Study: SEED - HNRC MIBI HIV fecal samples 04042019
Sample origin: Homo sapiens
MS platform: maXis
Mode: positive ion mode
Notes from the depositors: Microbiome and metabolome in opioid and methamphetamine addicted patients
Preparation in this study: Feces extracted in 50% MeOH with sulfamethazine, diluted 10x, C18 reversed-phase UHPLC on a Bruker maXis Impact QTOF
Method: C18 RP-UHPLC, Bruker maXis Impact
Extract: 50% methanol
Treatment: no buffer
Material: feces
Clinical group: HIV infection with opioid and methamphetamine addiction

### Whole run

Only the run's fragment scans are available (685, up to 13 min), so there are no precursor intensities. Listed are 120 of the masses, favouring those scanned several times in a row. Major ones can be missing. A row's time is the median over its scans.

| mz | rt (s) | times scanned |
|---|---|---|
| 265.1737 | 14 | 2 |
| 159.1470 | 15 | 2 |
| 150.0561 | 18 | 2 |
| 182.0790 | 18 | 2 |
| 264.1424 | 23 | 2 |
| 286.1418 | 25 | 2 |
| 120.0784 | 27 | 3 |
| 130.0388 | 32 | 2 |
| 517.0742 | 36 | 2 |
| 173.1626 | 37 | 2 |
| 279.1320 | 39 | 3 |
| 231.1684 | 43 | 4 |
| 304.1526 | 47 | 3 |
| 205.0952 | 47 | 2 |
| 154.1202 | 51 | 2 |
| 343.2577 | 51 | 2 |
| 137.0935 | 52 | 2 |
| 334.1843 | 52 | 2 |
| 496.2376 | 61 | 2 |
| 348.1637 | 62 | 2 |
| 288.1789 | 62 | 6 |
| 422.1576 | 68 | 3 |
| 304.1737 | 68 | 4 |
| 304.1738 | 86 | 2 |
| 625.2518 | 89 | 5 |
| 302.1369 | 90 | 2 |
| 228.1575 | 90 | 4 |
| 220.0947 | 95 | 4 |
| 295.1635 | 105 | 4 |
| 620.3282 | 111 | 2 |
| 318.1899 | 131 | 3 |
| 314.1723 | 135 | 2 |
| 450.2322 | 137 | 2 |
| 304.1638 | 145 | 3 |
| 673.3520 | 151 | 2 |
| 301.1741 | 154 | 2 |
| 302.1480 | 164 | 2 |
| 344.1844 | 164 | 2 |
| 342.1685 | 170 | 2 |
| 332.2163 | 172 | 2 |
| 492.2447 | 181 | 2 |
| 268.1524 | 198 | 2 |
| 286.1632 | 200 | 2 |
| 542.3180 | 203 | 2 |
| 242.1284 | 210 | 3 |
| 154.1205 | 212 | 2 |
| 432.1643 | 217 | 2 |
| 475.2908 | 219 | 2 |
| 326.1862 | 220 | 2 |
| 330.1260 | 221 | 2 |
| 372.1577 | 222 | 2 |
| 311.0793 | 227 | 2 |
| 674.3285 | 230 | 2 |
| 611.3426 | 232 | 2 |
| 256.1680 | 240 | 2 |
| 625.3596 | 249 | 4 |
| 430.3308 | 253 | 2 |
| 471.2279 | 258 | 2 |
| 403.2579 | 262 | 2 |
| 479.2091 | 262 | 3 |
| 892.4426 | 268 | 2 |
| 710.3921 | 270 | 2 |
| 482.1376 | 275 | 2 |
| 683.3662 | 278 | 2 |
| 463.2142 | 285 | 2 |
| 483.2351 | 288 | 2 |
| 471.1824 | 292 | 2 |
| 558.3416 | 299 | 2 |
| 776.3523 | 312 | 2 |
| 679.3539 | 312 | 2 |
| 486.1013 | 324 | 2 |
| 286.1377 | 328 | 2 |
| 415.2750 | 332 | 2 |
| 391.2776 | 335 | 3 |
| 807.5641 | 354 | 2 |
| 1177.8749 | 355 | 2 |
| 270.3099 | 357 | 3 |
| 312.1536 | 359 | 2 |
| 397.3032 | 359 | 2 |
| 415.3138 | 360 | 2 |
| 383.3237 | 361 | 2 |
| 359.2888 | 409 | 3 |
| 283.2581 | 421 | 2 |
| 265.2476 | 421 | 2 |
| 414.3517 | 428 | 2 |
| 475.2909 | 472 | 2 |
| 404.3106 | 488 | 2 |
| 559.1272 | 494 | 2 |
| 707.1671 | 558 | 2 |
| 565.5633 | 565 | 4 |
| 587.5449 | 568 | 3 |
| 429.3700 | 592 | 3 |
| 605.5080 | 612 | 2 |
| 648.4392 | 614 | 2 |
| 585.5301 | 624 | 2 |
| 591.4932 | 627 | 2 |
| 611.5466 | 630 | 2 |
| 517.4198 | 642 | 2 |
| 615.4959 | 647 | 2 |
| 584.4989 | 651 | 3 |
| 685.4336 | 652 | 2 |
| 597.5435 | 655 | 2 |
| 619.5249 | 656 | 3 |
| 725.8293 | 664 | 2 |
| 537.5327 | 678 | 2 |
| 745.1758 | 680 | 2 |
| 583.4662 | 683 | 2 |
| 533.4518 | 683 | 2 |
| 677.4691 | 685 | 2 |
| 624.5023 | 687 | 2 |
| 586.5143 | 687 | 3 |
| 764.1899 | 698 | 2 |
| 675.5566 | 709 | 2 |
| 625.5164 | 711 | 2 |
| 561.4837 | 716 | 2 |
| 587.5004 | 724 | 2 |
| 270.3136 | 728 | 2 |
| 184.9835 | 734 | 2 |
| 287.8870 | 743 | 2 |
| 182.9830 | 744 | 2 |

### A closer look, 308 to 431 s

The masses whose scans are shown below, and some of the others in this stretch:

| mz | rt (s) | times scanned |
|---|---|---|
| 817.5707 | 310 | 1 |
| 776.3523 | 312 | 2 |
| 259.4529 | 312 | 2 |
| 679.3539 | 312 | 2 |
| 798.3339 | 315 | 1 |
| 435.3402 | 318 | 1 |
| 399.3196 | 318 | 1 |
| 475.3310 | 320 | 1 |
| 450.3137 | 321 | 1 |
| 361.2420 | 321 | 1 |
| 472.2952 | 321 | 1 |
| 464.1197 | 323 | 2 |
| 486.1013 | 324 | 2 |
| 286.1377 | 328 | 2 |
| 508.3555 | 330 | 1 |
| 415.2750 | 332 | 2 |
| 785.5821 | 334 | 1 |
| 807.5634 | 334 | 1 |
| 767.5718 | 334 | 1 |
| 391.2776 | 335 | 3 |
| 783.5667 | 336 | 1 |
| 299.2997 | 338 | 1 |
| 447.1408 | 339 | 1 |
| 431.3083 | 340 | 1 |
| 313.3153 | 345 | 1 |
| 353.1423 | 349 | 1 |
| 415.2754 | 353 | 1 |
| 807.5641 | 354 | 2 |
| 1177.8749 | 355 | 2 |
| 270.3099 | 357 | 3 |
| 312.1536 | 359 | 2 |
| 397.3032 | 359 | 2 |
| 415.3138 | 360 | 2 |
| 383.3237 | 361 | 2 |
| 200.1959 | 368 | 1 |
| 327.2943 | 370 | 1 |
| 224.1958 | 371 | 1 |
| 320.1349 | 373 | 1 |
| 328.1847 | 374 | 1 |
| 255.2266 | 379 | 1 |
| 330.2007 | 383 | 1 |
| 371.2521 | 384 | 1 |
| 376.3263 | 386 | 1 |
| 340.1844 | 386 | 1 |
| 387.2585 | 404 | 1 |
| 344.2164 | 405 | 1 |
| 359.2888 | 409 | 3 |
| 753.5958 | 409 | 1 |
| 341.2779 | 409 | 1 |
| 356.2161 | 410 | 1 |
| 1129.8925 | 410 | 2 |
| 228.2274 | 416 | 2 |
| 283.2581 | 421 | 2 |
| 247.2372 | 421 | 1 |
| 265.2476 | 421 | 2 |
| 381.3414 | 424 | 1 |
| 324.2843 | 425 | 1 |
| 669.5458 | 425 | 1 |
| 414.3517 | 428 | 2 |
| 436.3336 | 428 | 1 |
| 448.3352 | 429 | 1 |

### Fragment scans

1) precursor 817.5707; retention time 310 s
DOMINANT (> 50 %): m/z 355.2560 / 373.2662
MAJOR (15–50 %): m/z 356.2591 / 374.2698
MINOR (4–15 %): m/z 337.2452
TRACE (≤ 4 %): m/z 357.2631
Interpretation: Tentative composition C48H81O10+. A better scan would help confirm this. Some main peaks are unassigned, so the spectrum may be mixed.

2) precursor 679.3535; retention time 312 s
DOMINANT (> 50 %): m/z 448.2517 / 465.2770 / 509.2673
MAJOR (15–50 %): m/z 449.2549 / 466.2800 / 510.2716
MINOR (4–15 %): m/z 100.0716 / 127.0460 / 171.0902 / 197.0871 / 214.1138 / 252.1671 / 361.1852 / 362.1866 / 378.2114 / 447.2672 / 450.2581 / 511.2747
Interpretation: Tentatively CC(C)c1nc(CN(C)C(=O)NC(CCN2CCOCC2)C(=O)NC(CCC(Cc2ccccc2)NC(=O)O)Cc2ccccc2)cs1 or a related isomer (C36H50N6O5S, [M+H]+). Confidence 0.52.
Chance of each structure for C36H50N6O5S [M+H]+: CC(C)c1nc(CN(C)C(=O)NC(CCN2CCOCC2)C(=O)NC(CCC(Cc2ccccc2)NC(=O)O)Cc2ccccc2)cs1: 0.39 | something else: 0.61

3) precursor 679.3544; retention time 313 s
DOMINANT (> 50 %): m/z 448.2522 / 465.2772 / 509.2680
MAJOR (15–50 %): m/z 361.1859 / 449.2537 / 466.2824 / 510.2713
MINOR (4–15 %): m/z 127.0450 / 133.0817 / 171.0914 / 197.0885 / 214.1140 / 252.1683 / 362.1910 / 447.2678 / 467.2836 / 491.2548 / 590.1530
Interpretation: Tentatively CC(C)c1nc(CN(C)C(=O)NC(CCN2CCOCC2)C(=O)NC(CCC(Cc2ccccc2)NC(=O)O)Cc2ccccc2)cs1 or a related isomer (C36H50N6O5S, [M+H]+). Confidence 0.52.
Chance of each structure for C36H50N6O5S [M+H]+: CC(C)c1nc(CN(C)C(=O)NC(CCN2CCOCC2)C(=O)NC(CCC(Cc2ccccc2)NC(=O)O)Cc2ccccc2)cs1: 0.39 | something else: 0.61

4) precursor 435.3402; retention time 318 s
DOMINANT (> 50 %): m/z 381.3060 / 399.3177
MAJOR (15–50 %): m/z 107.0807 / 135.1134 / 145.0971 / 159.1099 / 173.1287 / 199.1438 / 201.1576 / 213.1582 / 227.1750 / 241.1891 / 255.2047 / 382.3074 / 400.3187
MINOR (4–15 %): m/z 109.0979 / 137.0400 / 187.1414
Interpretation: Mass differences fit 2 H2O to 399.3177, 3 H2O to 381.3060. Ion C27H47O4+, likely [M+H]+ of C27H46O4; structure open. Some main peaks are unassigned, so the spectrum may be mixed.

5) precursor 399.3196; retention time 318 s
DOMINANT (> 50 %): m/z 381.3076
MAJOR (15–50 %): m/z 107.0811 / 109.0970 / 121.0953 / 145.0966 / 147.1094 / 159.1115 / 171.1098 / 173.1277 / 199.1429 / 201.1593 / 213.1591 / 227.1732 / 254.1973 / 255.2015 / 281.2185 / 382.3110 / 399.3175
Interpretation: Comes out with scan 4, and together they fit one molecule, C27H46O4, as [M+H]+ there and [M+H-2H2O]+ here. The ion is then C27H43O2+.

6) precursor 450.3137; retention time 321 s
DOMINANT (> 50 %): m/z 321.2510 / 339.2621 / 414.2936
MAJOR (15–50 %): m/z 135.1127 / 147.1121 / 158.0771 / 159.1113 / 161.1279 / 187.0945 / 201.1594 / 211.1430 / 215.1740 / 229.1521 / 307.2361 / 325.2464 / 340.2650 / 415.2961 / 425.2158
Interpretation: Mass differences fit 2 H2O to 414.2936. The ion is C26H44NO5+. A better scan would help confirm this. Some main peaks are unassigned, so the spectrum may be mixed.

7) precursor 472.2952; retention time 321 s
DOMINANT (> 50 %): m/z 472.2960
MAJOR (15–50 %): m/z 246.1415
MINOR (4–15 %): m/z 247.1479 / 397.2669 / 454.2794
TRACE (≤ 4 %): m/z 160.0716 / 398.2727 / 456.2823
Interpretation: Tentative composition C26H43NNaO5+. A better scan would help confirm this. Confidence 0.82.
Chance of each structure for C26H43NO5 [M+Na]+: glycodeoxycholic acid, CC(CCC(=O)NCC(=O)O)C1CCC2C3CCC4CC(O)CCC4(C)C3CC(O)C12C: 0.24 | Glycohyodeoxycholic acid, CC(CCC(=O)NCC(=O)O)C1CCC2C3CC(O)C4CC(O)CCC4(C)C3CCC12C: 0.03 | something else: 0.73

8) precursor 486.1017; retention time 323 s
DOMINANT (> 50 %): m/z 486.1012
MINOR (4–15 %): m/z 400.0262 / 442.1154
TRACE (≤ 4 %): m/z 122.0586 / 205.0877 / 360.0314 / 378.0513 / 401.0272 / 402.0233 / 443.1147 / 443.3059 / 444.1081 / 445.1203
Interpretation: Ion C23H23ClFNNaO6+, likely [M+Na]+ of C23H23ClFNO6; structure open. This ion alone may not settle the call. Confidence 0.82.

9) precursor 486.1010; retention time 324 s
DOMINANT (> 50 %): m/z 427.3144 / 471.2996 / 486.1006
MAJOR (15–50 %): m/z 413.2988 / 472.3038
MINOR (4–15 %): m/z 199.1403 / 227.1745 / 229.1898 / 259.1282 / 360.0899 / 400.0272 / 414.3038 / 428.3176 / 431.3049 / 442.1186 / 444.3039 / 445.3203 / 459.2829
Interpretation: Tentative composition C23H23ClFNNaO6+. This ion alone may not settle the call. Some main peaks are unassigned, so the spectrum may be mixed.

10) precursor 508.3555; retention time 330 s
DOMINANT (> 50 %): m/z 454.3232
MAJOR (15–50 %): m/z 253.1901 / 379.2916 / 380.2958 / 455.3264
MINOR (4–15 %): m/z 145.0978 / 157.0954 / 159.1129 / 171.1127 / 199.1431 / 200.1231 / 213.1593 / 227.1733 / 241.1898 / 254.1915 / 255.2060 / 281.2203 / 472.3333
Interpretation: Mass differences fit 2 H2O to 472.3333, 3 H2O to 454.3232. Tentative composition C29H50NO6+. A better scan would help confirm this. Confidence 0.62.

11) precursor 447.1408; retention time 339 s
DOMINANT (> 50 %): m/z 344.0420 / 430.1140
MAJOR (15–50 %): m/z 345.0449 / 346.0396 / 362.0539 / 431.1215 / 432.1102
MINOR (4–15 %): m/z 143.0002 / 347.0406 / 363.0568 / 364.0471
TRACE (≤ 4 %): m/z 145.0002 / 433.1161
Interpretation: Mass differences fit NH3 to 430.1140. Formula candidates: C21H23N2O9+, score 0.09.

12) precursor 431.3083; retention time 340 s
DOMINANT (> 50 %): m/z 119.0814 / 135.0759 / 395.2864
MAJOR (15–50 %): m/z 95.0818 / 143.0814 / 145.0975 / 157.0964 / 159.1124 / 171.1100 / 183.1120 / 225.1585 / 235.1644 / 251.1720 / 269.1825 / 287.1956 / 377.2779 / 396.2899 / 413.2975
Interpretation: Mass differences fit H2O to 413.2975, 2 H2O to 395.2864, 3 H2O to 377.2779. Tentative composition C27H43O4+. A better scan would help confirm this. Some main peaks are unassigned, so the spectrum may be mixed.

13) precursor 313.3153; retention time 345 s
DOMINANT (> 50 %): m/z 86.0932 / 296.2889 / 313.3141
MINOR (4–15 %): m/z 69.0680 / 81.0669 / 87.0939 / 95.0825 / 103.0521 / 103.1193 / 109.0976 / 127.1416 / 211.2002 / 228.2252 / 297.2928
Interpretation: Mass differences fit NH3 to 296.2889. By mass alone: 69.0680 C5H9+.

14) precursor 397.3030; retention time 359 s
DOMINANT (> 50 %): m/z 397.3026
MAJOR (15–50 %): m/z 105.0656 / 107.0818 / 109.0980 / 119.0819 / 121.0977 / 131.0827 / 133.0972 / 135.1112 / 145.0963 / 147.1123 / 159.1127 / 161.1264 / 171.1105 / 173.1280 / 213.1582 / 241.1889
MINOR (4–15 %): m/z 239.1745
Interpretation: The ion is C27H41O2+. A better scan would help confirm this. Some main peaks are unassigned, so the spectrum may be mixed.

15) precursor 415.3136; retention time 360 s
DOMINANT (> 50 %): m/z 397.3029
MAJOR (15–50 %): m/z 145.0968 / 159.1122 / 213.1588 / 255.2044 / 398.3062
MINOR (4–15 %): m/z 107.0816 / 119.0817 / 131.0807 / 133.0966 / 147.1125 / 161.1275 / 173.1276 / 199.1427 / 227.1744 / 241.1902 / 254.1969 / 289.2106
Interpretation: Mass differences fit H2O to 397.3029. Tentative composition C27H43O3+. May be an in-source fragment. Some main peaks are unassigned, so the spectrum may be mixed.

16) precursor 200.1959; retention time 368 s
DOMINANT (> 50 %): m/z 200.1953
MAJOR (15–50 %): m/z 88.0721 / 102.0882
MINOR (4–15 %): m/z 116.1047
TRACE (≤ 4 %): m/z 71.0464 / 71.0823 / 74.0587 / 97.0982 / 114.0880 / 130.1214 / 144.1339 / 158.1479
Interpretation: Mass differences fit C4H8 to 144.1339.

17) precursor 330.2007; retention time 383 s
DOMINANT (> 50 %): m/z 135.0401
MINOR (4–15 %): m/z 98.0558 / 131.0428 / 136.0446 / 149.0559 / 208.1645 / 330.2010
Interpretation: Tentative composition C20H28NO3+. A better scan would help confirm this. Some main peaks are unassigned, so the spectrum may be mixed.

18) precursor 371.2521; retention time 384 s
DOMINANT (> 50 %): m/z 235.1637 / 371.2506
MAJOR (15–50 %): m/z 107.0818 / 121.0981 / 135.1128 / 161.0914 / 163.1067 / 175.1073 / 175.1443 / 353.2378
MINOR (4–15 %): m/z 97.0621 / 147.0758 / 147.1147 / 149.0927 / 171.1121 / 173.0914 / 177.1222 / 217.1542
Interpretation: Mass differences fit H2O to 353.2378. Formula candidates: C19H35N2O5+, score 0.76. The first would be C19H34N2O5 as [M+H]+. If C19H35N2O5+: fragment formulas: 235.1637 C10H23N2O4+, 161.0914 C6H13N2O3+.

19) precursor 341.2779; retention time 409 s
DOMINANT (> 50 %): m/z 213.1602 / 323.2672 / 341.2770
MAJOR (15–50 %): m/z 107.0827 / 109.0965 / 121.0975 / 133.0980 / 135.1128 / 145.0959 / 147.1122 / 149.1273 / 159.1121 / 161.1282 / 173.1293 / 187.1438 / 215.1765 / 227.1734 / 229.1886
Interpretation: Mass differences fit H2O to 323.2672. Tentative composition C24H37O+. A better scan would help confirm this. Some main peaks are unassigned, so the spectrum may be mixed.

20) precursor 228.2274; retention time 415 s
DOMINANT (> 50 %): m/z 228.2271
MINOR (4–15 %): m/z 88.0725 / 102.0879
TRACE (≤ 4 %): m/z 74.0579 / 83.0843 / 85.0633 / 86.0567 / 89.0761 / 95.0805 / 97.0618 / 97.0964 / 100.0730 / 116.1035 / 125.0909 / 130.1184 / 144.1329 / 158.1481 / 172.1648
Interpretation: Mass differences fit C4H8 to 172.1648.

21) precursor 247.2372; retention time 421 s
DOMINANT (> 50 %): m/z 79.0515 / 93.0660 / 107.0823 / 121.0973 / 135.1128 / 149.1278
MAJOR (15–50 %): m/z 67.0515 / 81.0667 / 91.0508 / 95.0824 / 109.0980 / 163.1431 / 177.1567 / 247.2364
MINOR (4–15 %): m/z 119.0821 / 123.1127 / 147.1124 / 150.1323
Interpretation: Unassigned.

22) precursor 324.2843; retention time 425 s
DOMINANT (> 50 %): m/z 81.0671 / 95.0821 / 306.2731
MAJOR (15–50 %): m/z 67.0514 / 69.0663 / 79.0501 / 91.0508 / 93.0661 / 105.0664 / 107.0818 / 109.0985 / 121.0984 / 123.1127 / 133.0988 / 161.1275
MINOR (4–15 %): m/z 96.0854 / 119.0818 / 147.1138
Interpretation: Mass differences fit H2O to 306.2731. Tentative composition C20H38NO2+. A better scan would help confirm this. Some main peaks are unassigned, so the spectrum may be mixed.

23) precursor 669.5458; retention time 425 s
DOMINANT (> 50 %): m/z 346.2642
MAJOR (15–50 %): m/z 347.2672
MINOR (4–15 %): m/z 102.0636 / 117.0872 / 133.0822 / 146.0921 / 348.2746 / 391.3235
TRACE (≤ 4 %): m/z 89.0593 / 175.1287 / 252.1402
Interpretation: Assigned ions: 391.3235 C22H44N2NaO2+, 146.0921 C8H13NNa+. Tentative composition C40H74N2NaO4+. Confidence 0.88.

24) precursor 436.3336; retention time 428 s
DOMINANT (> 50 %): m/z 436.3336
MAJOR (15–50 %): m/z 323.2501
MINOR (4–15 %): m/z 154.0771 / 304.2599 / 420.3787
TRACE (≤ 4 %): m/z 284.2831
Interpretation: Tentative composition C24H47NNaO4+. This ion alone may not settle the call. Confidence 0.67.

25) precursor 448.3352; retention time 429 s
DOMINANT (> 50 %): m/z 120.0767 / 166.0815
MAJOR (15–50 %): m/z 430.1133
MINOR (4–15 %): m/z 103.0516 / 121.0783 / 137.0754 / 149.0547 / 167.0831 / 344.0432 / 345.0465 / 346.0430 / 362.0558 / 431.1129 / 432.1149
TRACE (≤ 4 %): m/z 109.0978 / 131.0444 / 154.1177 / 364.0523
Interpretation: Tentative composition C27H46NO4+. A better scan would help confirm this. Confidence 0.85.

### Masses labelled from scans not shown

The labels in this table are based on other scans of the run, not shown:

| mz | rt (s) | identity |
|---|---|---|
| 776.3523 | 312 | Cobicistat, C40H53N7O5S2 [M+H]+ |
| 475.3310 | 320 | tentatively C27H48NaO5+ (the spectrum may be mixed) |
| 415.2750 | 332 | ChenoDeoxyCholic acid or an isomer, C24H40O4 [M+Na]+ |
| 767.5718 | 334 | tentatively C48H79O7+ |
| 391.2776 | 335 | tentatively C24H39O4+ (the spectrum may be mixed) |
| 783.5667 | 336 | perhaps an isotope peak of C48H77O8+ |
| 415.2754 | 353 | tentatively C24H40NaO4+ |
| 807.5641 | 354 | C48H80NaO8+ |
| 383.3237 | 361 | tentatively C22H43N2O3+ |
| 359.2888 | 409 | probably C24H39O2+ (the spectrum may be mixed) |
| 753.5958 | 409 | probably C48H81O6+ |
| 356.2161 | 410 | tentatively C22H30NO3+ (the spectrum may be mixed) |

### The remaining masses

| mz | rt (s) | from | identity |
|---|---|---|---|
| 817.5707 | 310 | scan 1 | tentatively C48H81O10+ (the spectrum may be mixed) |
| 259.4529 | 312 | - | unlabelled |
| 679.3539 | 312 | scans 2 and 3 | tentatively CC(C)c1nc(CN(C)C(=O)NC(CCN2CCOCC2)C(=O)NC(CCC(Cc2ccccc2)NC(=O)O)Cc2ccccc2)cs1 or an isomer, C36H50N6O5S [M+H]+ |
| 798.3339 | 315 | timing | probably [M+Na]+ of the molecule that gives 776.3523 (Cobicistat) |
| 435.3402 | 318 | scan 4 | probably C27H46O4 [M+H]+ (the spectrum may be mixed) |
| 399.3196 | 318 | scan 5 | tentatively C27H43O2+ (the spectrum may be mixed) |
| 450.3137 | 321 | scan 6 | probably C26H44NO5+ (the spectrum may be mixed) |
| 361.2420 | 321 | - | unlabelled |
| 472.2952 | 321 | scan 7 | tentatively C26H43NNaO5+ |
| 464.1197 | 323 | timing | probably [M+H]+ of the molecule that gives 486.1013 (C23H23ClFNO6) |
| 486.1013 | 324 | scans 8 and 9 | probably C23H23ClFNO6 [M+Na]+ |
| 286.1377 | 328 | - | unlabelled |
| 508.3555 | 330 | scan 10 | tentatively C29H50NO6+ |
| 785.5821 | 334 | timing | probably [2M+H]+ of the molecule that gives 415.2750 (ChenoDeoxyCholic acid or an isomer) |
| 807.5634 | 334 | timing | probably [2M+Na]+ of the molecule that gives 415.2750 (ChenoDeoxyCholic acid or an isomer) |
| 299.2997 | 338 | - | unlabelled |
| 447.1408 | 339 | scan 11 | unlabelled |
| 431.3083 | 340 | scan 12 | tentatively C27H43O4+ (the spectrum may be mixed) |
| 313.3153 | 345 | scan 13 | unlabelled |
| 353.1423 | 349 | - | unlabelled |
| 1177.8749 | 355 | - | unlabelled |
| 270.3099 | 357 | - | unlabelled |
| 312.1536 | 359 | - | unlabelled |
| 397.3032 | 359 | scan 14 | probably C27H41O2+ (the spectrum may be mixed) |
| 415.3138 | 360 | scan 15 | tentatively C27H43O3+ (the spectrum may be mixed) |
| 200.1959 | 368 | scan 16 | unlabelled |
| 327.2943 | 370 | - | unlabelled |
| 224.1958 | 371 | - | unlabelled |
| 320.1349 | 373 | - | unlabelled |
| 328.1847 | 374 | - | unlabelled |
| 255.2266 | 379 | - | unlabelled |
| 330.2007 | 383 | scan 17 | tentatively C20H28NO3+ (the spectrum may be mixed) |
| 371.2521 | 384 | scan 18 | unlabelled |
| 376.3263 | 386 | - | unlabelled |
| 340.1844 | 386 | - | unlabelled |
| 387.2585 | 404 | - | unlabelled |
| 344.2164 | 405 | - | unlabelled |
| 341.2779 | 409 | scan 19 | tentatively C24H37O+ (the spectrum may be mixed) |
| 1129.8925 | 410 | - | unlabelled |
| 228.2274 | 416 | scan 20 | unlabelled |
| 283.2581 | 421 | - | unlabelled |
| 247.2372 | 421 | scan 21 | unlabelled |
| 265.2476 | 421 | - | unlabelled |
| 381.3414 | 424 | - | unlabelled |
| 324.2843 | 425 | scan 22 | tentatively C20H38NO2+ (the spectrum may be mixed) |
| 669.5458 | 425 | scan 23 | tentatively C40H74N2NaO4+ |
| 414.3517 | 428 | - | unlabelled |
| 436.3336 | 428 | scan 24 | tentatively C24H47NNaO4+ |
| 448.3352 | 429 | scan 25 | tentatively C27H46NO4+ |

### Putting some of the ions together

- At 312 s, 2 masses probably come from one molecule, Cobicistat (C40H53N7O5S2): 776.3523 [M+H]+ and 798.3339 [M+Na]+.
- At 324 s, 2 masses probably come from one molecule, C23H23ClFNO6: 486.1013 [M+Na]+ and 464.1197 [M+H]+.
- At 332 s, 3 masses probably come from one molecule, ChenoDeoxyCholic acid or an isomer (C24H40O4): 415.2750 [M+Na]+, 785.5821 [2M+H]+ and 807.5634 [2M+Na]+.